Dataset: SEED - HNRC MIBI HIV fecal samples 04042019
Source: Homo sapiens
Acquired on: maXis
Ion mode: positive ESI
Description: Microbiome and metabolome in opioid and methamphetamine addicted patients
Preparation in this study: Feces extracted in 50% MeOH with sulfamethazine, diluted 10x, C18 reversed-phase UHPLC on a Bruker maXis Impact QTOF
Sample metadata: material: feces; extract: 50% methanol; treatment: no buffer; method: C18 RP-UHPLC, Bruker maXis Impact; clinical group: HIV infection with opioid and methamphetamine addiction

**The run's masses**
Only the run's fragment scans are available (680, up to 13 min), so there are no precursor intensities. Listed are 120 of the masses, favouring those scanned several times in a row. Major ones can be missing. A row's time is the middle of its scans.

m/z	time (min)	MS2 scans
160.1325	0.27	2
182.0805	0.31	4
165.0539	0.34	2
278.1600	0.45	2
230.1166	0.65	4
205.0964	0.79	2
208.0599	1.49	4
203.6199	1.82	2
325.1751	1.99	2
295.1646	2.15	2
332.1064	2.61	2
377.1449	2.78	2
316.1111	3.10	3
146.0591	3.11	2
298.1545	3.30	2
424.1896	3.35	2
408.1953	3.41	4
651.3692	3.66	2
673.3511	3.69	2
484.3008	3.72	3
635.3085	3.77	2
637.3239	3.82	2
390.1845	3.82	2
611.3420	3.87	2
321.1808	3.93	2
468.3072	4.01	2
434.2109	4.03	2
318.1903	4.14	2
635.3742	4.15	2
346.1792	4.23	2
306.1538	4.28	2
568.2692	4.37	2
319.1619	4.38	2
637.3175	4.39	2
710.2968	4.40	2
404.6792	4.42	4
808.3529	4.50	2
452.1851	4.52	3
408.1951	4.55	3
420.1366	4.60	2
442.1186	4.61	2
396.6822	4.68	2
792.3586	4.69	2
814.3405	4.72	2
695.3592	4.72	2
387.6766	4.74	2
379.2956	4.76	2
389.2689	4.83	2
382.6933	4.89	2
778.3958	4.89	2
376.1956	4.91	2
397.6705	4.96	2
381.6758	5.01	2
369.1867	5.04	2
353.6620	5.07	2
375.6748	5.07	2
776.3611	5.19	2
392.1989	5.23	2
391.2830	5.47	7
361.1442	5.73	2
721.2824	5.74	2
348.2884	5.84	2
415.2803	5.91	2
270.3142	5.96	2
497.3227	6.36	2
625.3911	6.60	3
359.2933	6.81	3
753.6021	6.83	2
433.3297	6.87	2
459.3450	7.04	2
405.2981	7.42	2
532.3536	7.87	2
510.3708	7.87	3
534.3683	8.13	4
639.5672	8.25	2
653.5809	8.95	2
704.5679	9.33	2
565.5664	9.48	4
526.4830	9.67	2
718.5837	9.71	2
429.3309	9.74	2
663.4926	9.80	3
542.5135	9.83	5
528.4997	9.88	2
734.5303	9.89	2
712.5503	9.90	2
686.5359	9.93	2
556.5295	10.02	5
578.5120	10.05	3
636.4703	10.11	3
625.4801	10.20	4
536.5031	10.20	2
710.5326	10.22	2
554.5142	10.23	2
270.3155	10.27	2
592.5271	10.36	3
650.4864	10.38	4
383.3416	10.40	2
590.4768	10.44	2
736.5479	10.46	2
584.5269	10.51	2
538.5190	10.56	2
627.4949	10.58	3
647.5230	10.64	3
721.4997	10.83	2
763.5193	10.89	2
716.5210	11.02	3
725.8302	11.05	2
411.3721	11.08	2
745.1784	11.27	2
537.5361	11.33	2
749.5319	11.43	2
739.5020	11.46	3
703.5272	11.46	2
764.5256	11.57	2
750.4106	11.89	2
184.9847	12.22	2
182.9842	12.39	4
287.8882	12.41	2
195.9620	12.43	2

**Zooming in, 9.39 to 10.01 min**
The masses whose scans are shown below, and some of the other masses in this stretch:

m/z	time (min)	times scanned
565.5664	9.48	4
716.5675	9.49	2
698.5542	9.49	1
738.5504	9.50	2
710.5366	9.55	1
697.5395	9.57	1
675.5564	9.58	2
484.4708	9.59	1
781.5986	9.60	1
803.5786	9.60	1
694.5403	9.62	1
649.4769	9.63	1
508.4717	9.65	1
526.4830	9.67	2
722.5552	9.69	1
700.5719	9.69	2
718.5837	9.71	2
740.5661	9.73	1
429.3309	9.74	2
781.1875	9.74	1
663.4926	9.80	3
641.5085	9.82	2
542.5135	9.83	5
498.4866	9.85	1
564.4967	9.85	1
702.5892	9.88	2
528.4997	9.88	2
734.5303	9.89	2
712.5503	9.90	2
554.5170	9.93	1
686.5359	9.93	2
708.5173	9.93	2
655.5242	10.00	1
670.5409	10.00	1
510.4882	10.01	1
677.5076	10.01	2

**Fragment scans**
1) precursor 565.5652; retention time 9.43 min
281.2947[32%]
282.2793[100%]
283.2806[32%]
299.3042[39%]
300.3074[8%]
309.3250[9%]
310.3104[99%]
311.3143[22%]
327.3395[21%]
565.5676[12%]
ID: Likely N-[2-(hexadecanoylamino)ethyl]octadecanamide, CCCCCCCCCCCCCCCCCC(=O)NCCNC(=O)CCCCCCCCCCCCCCC or a close isomer (C36H72N2O2, [M+H]+). Class: Fatty Acyls.
Peak assignments: m/z 281.2947 C18H37N2+; m/z 282.2793 C18H36NO+; m/z 299.3042 C18H39N2O+; m/z 309.3250 C20H41N2+; m/z 310.3104 C20H40NO+

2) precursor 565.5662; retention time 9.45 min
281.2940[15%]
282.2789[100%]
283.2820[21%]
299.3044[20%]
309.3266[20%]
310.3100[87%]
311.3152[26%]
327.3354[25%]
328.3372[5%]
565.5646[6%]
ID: Likely N-[2-(hexadecanoylamino)ethyl]octadecanamide, CCCCCCCCCCCCCCCCCC(=O)NCCNC(=O)CCCCCCCCCCCCCCC or a close isomer (C36H72N2O2, [M+H]+). Class: Fatty Acyls.
Peak assignments: m/z 281.2940 C18H37N2+; m/z 282.2789 C18H36NO+; m/z 299.3044 C18H39N2O+; m/z 309.3266 C20H41N2+; m/z 310.3100 C20H40NO+; m/z 327.3354 C20H43N2O+; m/z 565.5646 C36H73N2O2+ precursor

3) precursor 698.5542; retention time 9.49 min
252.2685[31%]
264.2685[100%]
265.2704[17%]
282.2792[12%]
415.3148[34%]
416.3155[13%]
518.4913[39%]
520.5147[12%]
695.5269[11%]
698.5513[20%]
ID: HexCer 18:1;O2/16:1, C40H75NO8, [M+H]+; hexosylceramide by its class-specific fragments.
Peak assignments: m/z 252.2685 C17H34N+; m/z 264.2685 C18H34N+; m/z 282.2792 C18H36NO+; m/z 518.4913 C34H64NO2+; m/z 698.5513 C40H76NO8+ precursor

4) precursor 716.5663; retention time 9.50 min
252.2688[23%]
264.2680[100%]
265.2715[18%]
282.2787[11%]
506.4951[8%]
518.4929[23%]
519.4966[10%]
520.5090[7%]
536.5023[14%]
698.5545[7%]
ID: Likely formula C40H77NO9 ([M+H]+, ion C40H78NO9+). Class: Sphingolipids.
Peak assignments: m/z 252.2688 C17H34N+; m/z 264.2680 C18H34N+; m/z 282.2787 C18H36NO+; m/z 518.4929 C34H64NO2+; m/z 520.5090 C34H66NO2+; m/z 536.5023 C34H66NO3+; m/z 698.5545 C40H76NO8+ (loss of H2O)

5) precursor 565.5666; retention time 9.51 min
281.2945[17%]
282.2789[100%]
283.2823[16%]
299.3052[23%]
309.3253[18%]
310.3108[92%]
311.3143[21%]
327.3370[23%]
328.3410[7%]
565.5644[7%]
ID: Likely N-[2-(hexadecanoylamino)ethyl]octadecanamide, CCCCCCCCCCCCCCCCCC(=O)NCCNC(=O)CCCCCCCCCCCCCCC or a close isomer (C36H72N2O2, [M+H]+). Class: Fatty Acyls.
Peak assignments: m/z 281.2945 C18H37N2+; m/z 282.2789 C18H36NO+; m/z 299.3052 C18H39N2O+; m/z 309.3253 C20H41N2+; m/z 310.3108 C20H40NO+; m/z 327.3370 C20H43N2O+; m/z 565.5644 C36H73N2O2+ precursor

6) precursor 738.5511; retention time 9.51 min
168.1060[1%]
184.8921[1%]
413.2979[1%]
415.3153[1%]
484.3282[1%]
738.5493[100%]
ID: Appears at about the same time as scan 4, and together they fit one molecule, C40H77NO9, as [M+H]+ there and [M+Na]+ here. [M+Na]+ of HexCer 34:1;O3, C40H77NO9. Another ion of the same compound would help confirm this.
Peak assignments: m/z 415.3153 C25H44NaO3+; m/z 484.3282 C26H46NO7+; m/z 738.5493 C40H77NNaO9+ precursor

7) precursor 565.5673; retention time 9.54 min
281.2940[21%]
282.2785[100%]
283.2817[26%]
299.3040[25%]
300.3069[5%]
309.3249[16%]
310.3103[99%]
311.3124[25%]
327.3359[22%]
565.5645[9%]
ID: Likely N-[2-(hexadecanoylamino)ethyl]octadecanamide, CCCCCCCCCCCCCCCCCC(=O)NCCNC(=O)CCCCCCCCCCCCCCC or a close isomer (C36H72N2O2, [M+H]+). Class: Fatty Acyls.
Peak assignments: m/z 281.2940 C18H37N2+; m/z 282.2785 C18H36NO+; m/z 299.3040 C18H39N2O+; m/z 309.3249 C20H41N2+; m/z 310.3103 C20H40NO+; m/z 327.3359 C20H43N2O+; m/z 565.5645 C36H73N2O2+ precursor

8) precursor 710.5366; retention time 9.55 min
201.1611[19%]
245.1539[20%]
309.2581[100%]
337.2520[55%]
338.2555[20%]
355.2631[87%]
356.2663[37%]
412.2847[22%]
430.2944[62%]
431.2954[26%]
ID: Likely formula C44H71NO6 ([M+H]+, ion C44H72NO6+). Class: Steroids and steroid derivatives. This scan alone may not settle the call.
Ranked candidates for C44H71NO6 [M+H]+: CCCCCC=CCC=CCCCCCCCC(=O)OC1CCC2(C)C(CCC3C2CC(=O)C2(C)C(C(C)CCC(=O)NCC(=O)O)CCC32)C1 (in silico): 0.17; not listed: 0.83
Peak assignments: m/z 201.1611 C15H21+; m/z 245.1539 C16H21O2+; m/z 309.2581 C23H33+; m/z 337.2520 C24H33O+; m/z 355.2631 C24H35O2+; m/z 412.2847 C26H38NO3+; m/z 430.2944 C26H40NO4+

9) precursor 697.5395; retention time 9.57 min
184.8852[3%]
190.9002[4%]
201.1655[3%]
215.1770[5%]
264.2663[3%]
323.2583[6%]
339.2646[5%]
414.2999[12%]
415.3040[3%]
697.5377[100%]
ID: Ion formula probably C44H73O6+. Another ion of the same compound would help confirm this.

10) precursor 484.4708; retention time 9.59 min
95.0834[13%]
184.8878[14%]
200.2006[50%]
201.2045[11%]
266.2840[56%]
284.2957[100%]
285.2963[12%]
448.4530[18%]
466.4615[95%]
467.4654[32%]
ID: [M+H]+ of Cer 30:0;O2, C30H61NO3; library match, given at the level the spectrum supports. Belongs to ceramide.
Peak assignments: m/z 200.2006 C12H26NO+; m/z 266.2840 C18H36N+; m/z 466.4615 C30H60NO2+ (loss of H2O)

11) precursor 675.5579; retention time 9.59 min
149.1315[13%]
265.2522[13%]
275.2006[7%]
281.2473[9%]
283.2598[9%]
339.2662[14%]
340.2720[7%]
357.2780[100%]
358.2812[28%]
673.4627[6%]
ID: Likely formula C42H74O6 ([M+H]+, ion C42H75O6+). Class: Steroids and steroid derivatives.
Ranked candidates for C42H74O6 [M+H]+: CCCCCCC(O)CCCCCCCCCCC(=O)OC1CCC2(C)C(CCC3C2CC(O)C2(C)C(C(C)CCC(=O)O)CCC32)C1 (in silico): 0.08; CCCCCCC(O)CCCCCCCCCCC(=O)OC1CCC2(C)C(C1)CC(O)C1C2CCC2(C)C(C(C)CCC(=O)O)CCC12 (in silico): 0.06; not listed: 0.86
Peak assignments: m/z 149.1315 C11H17+; m/z 265.2522 C18H33O+; m/z 275.2006 C18H27O2+; m/z 281.2473 C18H33O2+; m/z 283.2598 C18H35O2+; m/z 339.2662 C24H35O+; m/z 357.2780 C24H37O2+

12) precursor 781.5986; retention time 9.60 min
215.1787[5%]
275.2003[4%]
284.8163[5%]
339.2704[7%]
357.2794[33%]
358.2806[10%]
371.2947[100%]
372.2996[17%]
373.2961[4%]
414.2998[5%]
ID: Likely formula C49H80O7 ([M+H]+, ion C49H81O7+). Class: Steroids and steroid derivatives.
Ranked candidates for C49H80O7 [M+H]+: COC(=O)CCC(C)C1CCC2C3C(O)CC4CC(OC(=O)CCC(C)C5CCC6C7C(O)CC8CC(O)CCC8(C)C7CCC56C)CCC4(C)C3CCC12C (in silico): 0.07; CCCC(C)C1CCC2C3C(C(=O)OC4CCC5(C)C(CCC6C5CC(O)C5(C)C(C(C)CCC(=O)O)CCC65)C4)CC4CC(O)CCC4(C)C3CC(O)C12C: 0.04; CC(CCC(=O)OC1CCC2(C)C(C1)CC(O)C1C2CCC2(C)C1CCC2(C)C(C)CCC(=O)O)C1CCC2C3C(O)CC4CC(O)CCC4(C)C3CCC12C: 0.03; not listed: 0.86
Peak assignments: m/z 215.1787 C16H23+; m/z 275.2003 C18H27O2+; m/z 357.2794 C24H37O2+; m/z 371.2947 C25H39O2+

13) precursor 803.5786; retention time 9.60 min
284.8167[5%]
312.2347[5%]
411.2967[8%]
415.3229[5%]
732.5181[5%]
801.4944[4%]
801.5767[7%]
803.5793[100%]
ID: Elutes with scan 12, and together they fit one molecule, C49H80O7, as [M+H]+ there and [M+Na]+ here. The ion is then C49H80NaO7+.

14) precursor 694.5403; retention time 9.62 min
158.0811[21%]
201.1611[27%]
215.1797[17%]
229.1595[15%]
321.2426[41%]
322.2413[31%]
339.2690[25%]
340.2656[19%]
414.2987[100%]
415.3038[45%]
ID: Tentatively CCCCCC=CCC=CCCCCCCCC(=O)OC1CCC2(C)C(CCC3C2CC(O)C2(C)C(C(C)CCC(=O)NCC(=O)O)CCC32)C1 or a related isomer (C44H73NO6, [M+H-H2O]+).
Peak assignments: m/z 158.0811 C7H12NO3+; m/z 201.1611 C15H21+; m/z 215.1797 C16H23+; m/z 339.2690 C24H35O+; m/z 414.2987 C26H40NO3+

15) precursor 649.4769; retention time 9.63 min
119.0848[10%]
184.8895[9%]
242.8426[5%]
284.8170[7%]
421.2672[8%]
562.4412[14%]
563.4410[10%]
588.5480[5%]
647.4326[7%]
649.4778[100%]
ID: Likely formula C35H66N2O7 ([M+Na]+, ion C35H66N2NaO7+). Class: Carboxylic acids and derivatives. This scan alone may not settle the call.
Ranked candidates for C35H66N2O7 [M+Na]+: NAGlySer 14:0/16:0, CCCCCCCCCCCCCC(=O)OC(CCCCCCCC)CCCCCCC(=O)NCC(=O)NC(CO)C(=O)O: 0.05; CC(C)CCCCCCCCCCCC(=O)OC(CCCCCCCCCC(C)C)CC(=O)NCC(=O)NC(CO)C(=O)O (in silico): 0.05; CCCCCCCCCCCCCCC(=O)OC(CCCCCCC)CCCCCCC(=O)NCC(=O)NC(CO)C(=O)O: 0.04; CC(C)CCCCCCCCCCC(=O)OC(CCCCCCCCCCC(C)C)CC(=O)NCC(=O)NC(CO)C(=O)O (in silico): 0.03; not listed: 0.83
Peak assignments: m/z 119.0848 C9H11+; m/z 421.2672 C21H38N2NaO5+; m/z 649.4778 C35H66N2NaO7+ precursor

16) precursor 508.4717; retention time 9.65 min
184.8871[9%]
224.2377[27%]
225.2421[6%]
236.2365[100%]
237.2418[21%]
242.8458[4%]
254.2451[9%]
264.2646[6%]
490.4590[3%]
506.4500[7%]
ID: A weak lead: Cer 32:2;O2, C32H61NO3, [M+H]+.
Peak assignments: m/z 224.2377 C15H30N+; m/z 236.2365 C16H30N+; m/z 254.2451 C16H32NO+; m/z 264.2646 C18H34N+

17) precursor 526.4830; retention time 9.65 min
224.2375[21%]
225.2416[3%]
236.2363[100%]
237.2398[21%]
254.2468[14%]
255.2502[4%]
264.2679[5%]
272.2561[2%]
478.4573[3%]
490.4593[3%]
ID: Composition C32H64NO4+; not identified further.
Peak assignments: m/z 224.2375 C15H30N+; m/z 236.2363 C16H30N+; m/z 254.2468 C16H32NO+; m/z 264.2679 C18H34N+

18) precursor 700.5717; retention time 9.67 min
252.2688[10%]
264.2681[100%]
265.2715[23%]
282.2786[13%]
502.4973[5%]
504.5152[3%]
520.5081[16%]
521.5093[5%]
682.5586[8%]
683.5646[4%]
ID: The fragments point to hexosylceramide: HexCer 18:1;O2/16:0, C40H77NO8, [M+H]+.
Peak assignments: m/z 252.2688 C17H34N+; m/z 264.2681 C18H34N+; m/z 282.2786 C18H36NO+; m/z 502.4973 C34H64NO+; m/z 520.5081 C34H66NO2+; m/z 682.5586 C40H76NO7+ (loss of H2O)

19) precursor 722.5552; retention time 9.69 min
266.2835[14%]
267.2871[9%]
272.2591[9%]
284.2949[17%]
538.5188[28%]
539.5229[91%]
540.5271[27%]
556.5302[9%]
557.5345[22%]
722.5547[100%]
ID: Appears at about the same time as scan 18, and together they fit one molecule, C40H77NO8, as [M+H]+ there and [M+Na]+ here. A weak lead: HexCer 34:1;O2, C40H77NO8, [M+Na]+. Another ion of the same compound would help confirm this.
Peak assignments: m/z 266.2835 C18H36N+; m/z 272.2591 C16H34NO2+; m/z 284.2949 C18H38NO+; m/z 538.5188 C34H68NO3+; m/z 556.5302 C34H70NO4+; m/z 722.5547 C40H77NNaO8+ precursor

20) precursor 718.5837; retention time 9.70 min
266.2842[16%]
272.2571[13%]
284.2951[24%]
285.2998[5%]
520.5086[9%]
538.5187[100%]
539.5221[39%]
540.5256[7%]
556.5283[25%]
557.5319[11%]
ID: Probably HexCer 34:0;O3, C40H79NO9, as [M+H]+.
Peak assignments: m/z 266.2842 C18H36N+; m/z 272.2571 C16H34NO2+; m/z 284.2951 C18H38NO+; m/z 520.5086 C34H66NO2+; m/z 538.5187 C34H68NO3+; m/z 556.5283 C34H70NO4+

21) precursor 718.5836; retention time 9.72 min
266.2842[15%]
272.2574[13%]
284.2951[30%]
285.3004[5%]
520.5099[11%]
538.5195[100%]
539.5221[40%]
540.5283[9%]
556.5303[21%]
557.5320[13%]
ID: Probably HexCer 34:0;O3, C40H79NO9, as [M+H]+.
Peak assignments: m/z 266.2842 C18H36N+; m/z 272.2574 C16H34NO2+; m/z 284.2951 C18H38NO+; m/z 520.5099 C34H66NO2+; m/z 538.5195 C34H68NO3+; m/z 556.5303 C34H70NO4+

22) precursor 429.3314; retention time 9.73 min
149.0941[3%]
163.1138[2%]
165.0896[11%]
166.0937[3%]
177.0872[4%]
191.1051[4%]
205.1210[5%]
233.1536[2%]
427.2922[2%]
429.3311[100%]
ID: Ranked ion formulas (unconfirmed): C23H45N2O5+ 0.54. If right, neutral C23H44N2O5, [M+H]+. If C23H45N2O5+: fragments: 233.1536 C15H21O2+, 205.1210 C13H17O2+, 191.1051 C12H15O2+, 177.0872 C6H13N2O4+, 165.0896 C10H13O2+, 149.0941 C10H13O+.

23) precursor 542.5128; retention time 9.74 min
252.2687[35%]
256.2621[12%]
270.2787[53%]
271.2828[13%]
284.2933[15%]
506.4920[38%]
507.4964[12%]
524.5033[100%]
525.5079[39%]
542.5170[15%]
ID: Likely formula C33H67NO4 ([M+H]+, ion C33H68NO4+). Class: Sphingolipids.
Peak assignments: m/z 252.2687 C17H34N+; m/z 256.2621 C16H34NO+; m/z 270.2787 C17H36NO+; m/z 284.2933 C18H38NO+; m/z 506.4920 C33H64NO2+ (loss of 2 H2O); m/z 524.5033 C33H66NO3+ (loss of H2O); m/z 542.5170 C33H68NO4+ precursor

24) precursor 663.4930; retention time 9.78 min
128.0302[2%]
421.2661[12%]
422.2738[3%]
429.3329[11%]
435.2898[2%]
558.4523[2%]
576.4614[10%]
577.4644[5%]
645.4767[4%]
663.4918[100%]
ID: Tentatively Topostin D (D640), CCCCCCCCCCCCCC(CC(=O)NCC(=O)NC(CO)C(=O)O)OC(=O)CCCCCCCCCCCC(C)C or a related isomer (C36H68N2O7, [M+Na]+). Class: Carboxylic acids and derivatives.
Peak assignments: m/z 128.0302 C3H7NNaO3+; m/z 421.2661 C21H38N2NaO5+; m/z 558.4523 C35H60NO4+; m/z 645.4767 C36H66N2NaO6+ (loss of H2O); m/z 663.4918 C36H68N2NaO7+ precursor

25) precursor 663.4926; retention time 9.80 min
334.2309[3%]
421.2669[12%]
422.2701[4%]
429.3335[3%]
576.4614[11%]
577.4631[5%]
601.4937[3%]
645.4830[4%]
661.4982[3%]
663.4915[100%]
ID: Tentatively Topostin D (D640), CCCCCCCCCCCCCC(CC(=O)NCC(=O)NC(CO)C(=O)O)OC(=O)CCCCCCCCCCCC(C)C or a related isomer (C36H68N2O7, [M+Na]+). Class: Carboxylic acids and derivatives.
Peak assignments: m/z 334.2309 C18H33NNaO3+; m/z 421.2669 C21H38N2NaO5+; m/z 645.4830 C36H66N2NaO6+ (loss of H2O); m/z 663.4915 C36H68N2NaO7+ precursor

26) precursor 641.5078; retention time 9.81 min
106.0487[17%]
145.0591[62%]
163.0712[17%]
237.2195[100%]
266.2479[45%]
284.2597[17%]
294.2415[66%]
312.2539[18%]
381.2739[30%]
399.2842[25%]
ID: Appears at about the same time as scan 24, and together they fit one molecule, C36H68N2O7, as [M+Na]+ there and [M+H]+ here. So this ion is probably C36H69N2O7+.
Ranked candidates for C36H68N2O7 [M+H]+: Topostin D (D640), CCCCCCCCCCCCCC(CC(=O)NCC(=O)NC(CO)C(=O)O)OC(=O)CCCCCCCCCCCC(C)C: 0.21; CC(C)CCCCCCCCCCCC(=O)OC(CCCCCCCCCCC(C)C)CC(=O)NCC(=O)NC(CO)C(=O)O: 0.20; NAGlySer 15:0/16:0, CCCCCCCCCCCCCCC(=O)OC(CCCCCCCC)CCCCCCC(=O)NCC(=O)NC(CO)C(=O)O: 0.13; not listed: 0.46
Peak assignments: m/z 106.0487 C3H8NO3+; m/z 145.0591 C5H9N2O3+; m/z 163.0712 C5H11N2O4+; m/z 237.2195 C16H29O+; m/z 266.2479 C17H32NO+; m/z 294.2415 C18H32NO2+; m/z 381.2739 C21H37N2O4+; m/z 399.2842 C21H39N2O5+

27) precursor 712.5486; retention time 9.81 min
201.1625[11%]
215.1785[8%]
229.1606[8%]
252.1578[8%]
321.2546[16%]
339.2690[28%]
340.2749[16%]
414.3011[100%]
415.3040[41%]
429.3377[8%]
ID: Tentatively CCCCCC=CCC=CCCCCCCCC(=O)OC1CCC2(C)C(CCC3C2CC(O)C2(C)C(C(C)CCC(=O)NCC(=O)O)CCC32)C1 or a related isomer (C44H73NO6, [M+H]+). Class: Steroids and steroid derivatives.
Peak assignments: m/z 201.1625 C15H21+; m/z 215.1785 C16H23+; m/z 252.1578 C14H22NO3+; m/z 321.2546 C24H33+; m/z 339.2690 C24H35O+; m/z 414.3011 C26H40NO3+

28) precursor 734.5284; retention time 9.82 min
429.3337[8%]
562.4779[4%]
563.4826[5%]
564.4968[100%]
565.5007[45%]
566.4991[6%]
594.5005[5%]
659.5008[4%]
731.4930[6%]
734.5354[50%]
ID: Appears at about the same time as scan 27, and the two masses fit one molecule, C44H73NO6, as [M+H]+ there and [M+Na]+ here. That would make the ion C44H73NNaO6+.
Ranked candidates for C44H73NO6 [M+Na]+: CCCCCC=CCC=CCCCCCCCC(=O)OC1CCC2(C)C(CCC3C2CC(O)C2(C)C(C(C)CCC(=O)NCC(=O)O)CCC32)C1: 0.39; CCCCCC=CCC=CCCCCCCCC(=O)OC1CCC2(C)C(C1)CC(O)C1C2CCC2(C)C(C(C)CCC(=O)NCC(=O)O)CCC12 (in silico): 0.05; not listed: 0.56
Peak assignments: m/z 563.4826 C39H63O2+; m/z 734.5354 C44H73NNaO6+ precursor

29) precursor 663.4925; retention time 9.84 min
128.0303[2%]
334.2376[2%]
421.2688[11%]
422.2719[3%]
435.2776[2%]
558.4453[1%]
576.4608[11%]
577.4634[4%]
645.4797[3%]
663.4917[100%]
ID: Tentatively Topostin D (D640), CCCCCCCCCCCCCC(CC(=O)NCC(=O)NC(CO)C(=O)O)OC(=O)CCCCCCCCCCCC(C)C or a related isomer (C36H68N2O7, [M+Na]+). Class: Carboxylic acids and derivatives.
Peak assignments: m/z 128.0303 C3H7NNaO3+; m/z 334.2376 C20H32NO3+; m/z 435.2776 C22H40N2NaO5+; m/z 645.4797 C36H66N2NaO6+ (loss of H2O); m/z 663.4917 C36H68N2NaO7+ precursor

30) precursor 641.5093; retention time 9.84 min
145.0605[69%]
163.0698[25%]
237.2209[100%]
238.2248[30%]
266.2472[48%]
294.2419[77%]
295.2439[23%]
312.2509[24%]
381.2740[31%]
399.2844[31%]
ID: Elutes with scan 24, and together they fit one molecule, C36H68N2O7, as [M+Na]+ there and [M+H]+ here. The ion is then C36H69N2O7+.
Ranked candidates for C36H68N2O7 [M+H]+: Topostin D (D640), CCCCCCCCCCCCCC(CC(=O)NCC(=O)NC(CO)C(=O)O)OC(=O)CCCCCCCCCCCC(C)C: 0.21; CC(C)CCCCCCCCCCCC(=O)OC(CCCCCCCCCCC(C)C)CC(=O)NCC(=O)NC(CO)C(=O)O: 0.20; NAGlySer 15:0/16:0, CCCCCCCCCCCCCCC(=O)OC(CCCCCCCC)CCCCCCC(=O)NCC(=O)NC(CO)C(=O)O: 0.13; not listed: 0.46
Peak assignments: m/z 145.0605 C5H9N2O3+; m/z 163.0698 C5H11N2O4+; m/z 237.2209 C16H29O+; m/z 266.2472 C17H32NO+; m/z 294.2419 C18H32NO2+; m/z 312.2509 C18H34NO3+; m/z 381.2740 C21H37N2O4+; m/z 399.2844 C21H39N2O5+

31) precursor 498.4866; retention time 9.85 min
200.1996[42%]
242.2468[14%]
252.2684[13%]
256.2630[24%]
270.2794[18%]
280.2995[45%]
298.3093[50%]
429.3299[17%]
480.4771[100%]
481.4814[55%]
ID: A weak lead: Cer 31:0;O2, C31H63NO3, [M+H]+.
Peak assignments: m/z 200.1996 C12H26NO+; m/z 242.2468 C15H32NO+; m/z 252.2684 C17H34N+; m/z 256.2630 C16H34NO+; m/z 270.2794 C17H36NO+; m/z 280.2995 C19H38N+; m/z 298.3093 C19H40NO+; m/z 480.4771 C31H62NO2+ (loss of H2O)

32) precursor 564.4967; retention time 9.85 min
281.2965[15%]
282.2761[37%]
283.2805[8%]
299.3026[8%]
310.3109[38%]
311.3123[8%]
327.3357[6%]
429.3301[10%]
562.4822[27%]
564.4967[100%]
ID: Elutes with scan 23, and together they fit one molecule, C33H67NO4, as [M+H]+ there and [M+Na]+ here. The ion is then C33H67NNaO4+.

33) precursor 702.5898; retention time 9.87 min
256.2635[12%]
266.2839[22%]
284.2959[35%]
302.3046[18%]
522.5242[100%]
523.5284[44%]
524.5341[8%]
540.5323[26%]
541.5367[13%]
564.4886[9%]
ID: A weak lead: HexCer 34:0;O2, C40H79NO8, [M+H]+.
Peak assignments: m/z 256.2635 C16H34NO+; m/z 266.2839 C18H36N+; m/z 302.3046 C18H40NO2+; m/z 522.5242 C34H68NO2+; m/z 540.5323 C34H70NO3+

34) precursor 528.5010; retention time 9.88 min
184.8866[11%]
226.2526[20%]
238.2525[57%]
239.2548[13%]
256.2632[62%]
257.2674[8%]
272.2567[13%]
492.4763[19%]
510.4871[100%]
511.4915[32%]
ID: A weak lead: Cer 32:0;O3, C32H65NO4, [M+H]+.
Peak assignments: m/z 226.2526 C15H32N+; m/z 238.2525 C16H32N+; m/z 256.2632 C16H34NO+; m/z 272.2567 C16H34NO2+; m/z 492.4763 C32H62NO2+ (loss of 2 H2O); m/z 510.4871 C32H64NO3+ (loss of H2O)

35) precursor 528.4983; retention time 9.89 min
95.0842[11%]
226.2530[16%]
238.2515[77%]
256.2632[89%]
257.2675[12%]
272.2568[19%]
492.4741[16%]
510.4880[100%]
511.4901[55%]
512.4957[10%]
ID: A weak lead: Cer 32:0;O3, C32H65NO4, [M+H]+.
Peak assignments: m/z 95.0842 C7H11+; m/z 226.2530 C15H32N+; m/z 238.2515 C16H32N+; m/z 256.2632 C16H34NO+; m/z 272.2568 C16H34NO2+; m/z 492.4741 C32H62NO2+ (loss of 2 H2O); m/z 510.4880 C32H64NO3+ (loss of H2O)

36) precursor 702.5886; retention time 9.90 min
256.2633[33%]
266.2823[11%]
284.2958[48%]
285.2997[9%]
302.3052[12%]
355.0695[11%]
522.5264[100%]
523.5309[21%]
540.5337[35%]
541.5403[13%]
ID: A weak lead: HexCer 34:0;O2, C40H79NO8, [M+H]+.

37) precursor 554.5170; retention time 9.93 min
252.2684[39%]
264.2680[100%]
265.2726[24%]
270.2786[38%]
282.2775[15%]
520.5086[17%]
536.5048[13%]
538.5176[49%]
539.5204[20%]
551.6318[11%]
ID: Ion formula probably C34H68NO4+. Class: Sphingolipids.
Peak assignments: m/z 252.2684 C17H34N+; m/z 264.2680 C18H34N+; m/z 270.2786 C17H36NO+; m/z 282.2775 C18H36NO+; m/z 536.5048 C34H66NO3+ (loss of H2O)

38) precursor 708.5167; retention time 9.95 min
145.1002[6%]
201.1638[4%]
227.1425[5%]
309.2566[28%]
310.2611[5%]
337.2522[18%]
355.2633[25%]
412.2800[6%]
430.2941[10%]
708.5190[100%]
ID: Likely formula C42H71NO6 ([M+Na]+, ion C42H71NNaO6+). Class: Steroids and steroid derivatives. Another ion of the same compound would help confirm this.
Peak assignments: m/z 145.1002 C11H13+; m/z 201.1638 C15H21+; m/z 227.1425 C16H19O+; m/z 309.2566 C23H33+; m/z 337.2522 C24H33O+; m/z 355.2633 C24H35O2+; m/z 430.2941 C26H40NO4+; m/z 708.5190 C42H71NNaO6+ precursor

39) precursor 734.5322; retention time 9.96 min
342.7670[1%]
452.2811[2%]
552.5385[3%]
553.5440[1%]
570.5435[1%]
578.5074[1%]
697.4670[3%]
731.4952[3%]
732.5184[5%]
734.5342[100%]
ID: Appears at about the same time as scan 27, and the two masses fit one molecule, C44H73NO6, as [M+H]+ there and [M+Na]+ here. So this ion is probably C44H73NNaO6+.

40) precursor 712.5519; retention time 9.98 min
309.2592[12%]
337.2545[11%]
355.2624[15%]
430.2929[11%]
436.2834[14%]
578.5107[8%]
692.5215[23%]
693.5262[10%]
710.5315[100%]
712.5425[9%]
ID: Likely formula C44H73NO6 ([M+H]+, ion C44H74NO6+).

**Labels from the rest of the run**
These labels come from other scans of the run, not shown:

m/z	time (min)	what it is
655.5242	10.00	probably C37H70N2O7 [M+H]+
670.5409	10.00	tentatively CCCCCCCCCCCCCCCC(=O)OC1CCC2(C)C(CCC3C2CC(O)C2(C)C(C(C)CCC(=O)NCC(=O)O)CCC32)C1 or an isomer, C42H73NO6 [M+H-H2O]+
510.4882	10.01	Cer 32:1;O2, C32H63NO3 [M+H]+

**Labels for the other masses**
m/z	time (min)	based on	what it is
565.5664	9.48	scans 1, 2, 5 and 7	likely N-[2-(hexadecanoylamino)ethyl]octadecanamide or an isomer, C36H72N2O2 [M+H]+, usually a lab contaminant
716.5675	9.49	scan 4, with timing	probably [M+H]+ of the molecule that gives 738.5504 (likely HexCer 34:1;O3)
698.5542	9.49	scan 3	HexCer 18:1;O2/16:1, C40H75NO8 [M+H]+
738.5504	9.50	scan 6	likely HexCer 34:1;O3, C40H77NO9 [M+Na]+
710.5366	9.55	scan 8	probably C44H71NO6 [M+H]+
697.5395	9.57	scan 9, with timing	tentatively C44H73O6+, though it may just be [M+Na]+ of the molecule that gives 675.5564 (C42H74O6)
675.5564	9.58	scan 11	probably C42H74O6 [M+H]+
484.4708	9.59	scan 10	putatively Cer 30:0;O2, C30H61NO3 [M+H]+
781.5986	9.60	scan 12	probably C49H80O7 [M+H]+
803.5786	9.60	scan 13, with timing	probably [M+Na]+ of the molecule that gives 781.5986 (C49H80O7)
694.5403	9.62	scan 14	tentatively CCCCCC=CCC=CCCCCCCCC(=O)OC1CCC2(C)C(CCC3C2CC(O)C2(C)C(C(C)CCC(=O)NCC(=O)O)CCC32)C1 or an isomer, C44H73NO6 [M+H-H2O]+
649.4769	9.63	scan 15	probably C35H66N2O7 [M+Na]+
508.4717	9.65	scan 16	tentatively Cer 32:2;O2, C32H61NO3 [M+H]+
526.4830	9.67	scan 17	C32H64NO4+
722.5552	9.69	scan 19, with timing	probably [M+Na]+ of the molecule that gives 700.5719 (HexCer 18:1;O2/16:0)
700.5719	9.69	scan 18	HexCer 18:1;O2/16:0, C40H77NO8 [M+H]+
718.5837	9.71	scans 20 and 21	likely HexCer 34:0;O3, C40H79NO9 [M+H]+
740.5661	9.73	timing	probably [M+Na]+ of the molecule that gives 718.5837 (likely HexCer 34:0;O3)
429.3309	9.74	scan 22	unassigned
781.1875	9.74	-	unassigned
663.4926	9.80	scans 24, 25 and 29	tentatively Topostin D (D640) or an isomer, C36H68N2O7 [M+Na]+
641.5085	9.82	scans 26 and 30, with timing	probably [M+H]+ of the molecule that gives 663.4926 (tentatively Topostin D (D640) or an isomer)
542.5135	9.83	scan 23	probably C33H67NO4 [M+H]+
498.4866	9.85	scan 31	tentatively Cer 31:0;O2, C31H63NO3 [M+H]+
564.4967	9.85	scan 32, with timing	probably [M+Na]+ of the molecule that gives 542.5135 (C33H67NO4)
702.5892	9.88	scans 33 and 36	tentatively HexCer 34:0;O2, C40H79NO8 [M+H]+
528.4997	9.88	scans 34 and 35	tentatively Cer 32:0;O3, C32H65NO4 [M+H]+
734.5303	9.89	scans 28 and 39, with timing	probably [M+Na]+ of the molecule that gives 712.5503 (C44H73NO6)
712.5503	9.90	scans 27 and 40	tentatively CCCCCC=CCC=CCCCCCCCC(=O)OC1CCC2(C)C(CCC3C2CC(O)C2(C)C(C(C)CCC(=O)NCC(=O)O)CCC32)C1 or an isomer, C44H73NO6 [M+H]+
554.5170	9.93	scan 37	tentatively C34H68NO4+
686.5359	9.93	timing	probably [M+H]+ of the molecule that gives 708.5173 (C42H71NO6)
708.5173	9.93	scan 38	probably C42H71NO6 [M+Na]+
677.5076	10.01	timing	probably [M+Na]+ of the molecule that gives 655.5242 (C37H70N2O7)

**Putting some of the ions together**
- At 9.50 min, 2 masses probably come from one molecule, likely HexCer 34:1;O3 (C40H77NO9): 738.5504 [M+Na]+ and 716.5675 [M+H]+.
- At 9.60 min, 2 masses probably come from one molecule, C49H80O7: 781.5986 [M+H]+ and 803.5786 [M+Na]+.
- At 9.69 min, 2 masses probably come from one molecule, HexCer 18:1;O2/16:0 (C40H77NO8): 700.5719 [M+H]+ and 722.5552 [M+Na]+.
- At 9.71 min, 2 masses probably come from one molecule, likely HexCer 34:0;O3 (C40H79NO9): 718.5837 [M+H]+ and 740.5661 [M+Na]+.
- At 9.80 min, 2 masses probably come from one molecule, tentatively Topostin D (D640) or an isomer (C36H68N2O7): 663.4926 [M+Na]+ and 641.5085 [M+H]+.
- At 9.83 min, 2 masses probably come from one molecule, C33H67NO4: 542.5135 [M+H]+ and 564.4967 [M+Na]+.
- At 9.90 min, 2 masses probably come from one molecule, tentatively CCCCCC=CCC=CCCCCCCCC(=O)OC1CCC2(C)C(CCC3C2CC(O)C2(C)C(C(C)CCC(=O)NCC(=O)O)CCC32)C1 or an isomer (C44H73NO6): 712.5503 [M+H]+ and 734.5303 [M+Na]+.
- At 9.93 min, 2 masses probably come from one molecule, C42H71NO6: 708.5173 [M+Na]+ and 686.5359 [M+H]+.
- At 10.00 min, 2 masses probably come from one molecule, C37H70N2O7: 655.5242 [M+H]+ and 677.5076 [M+Na]+.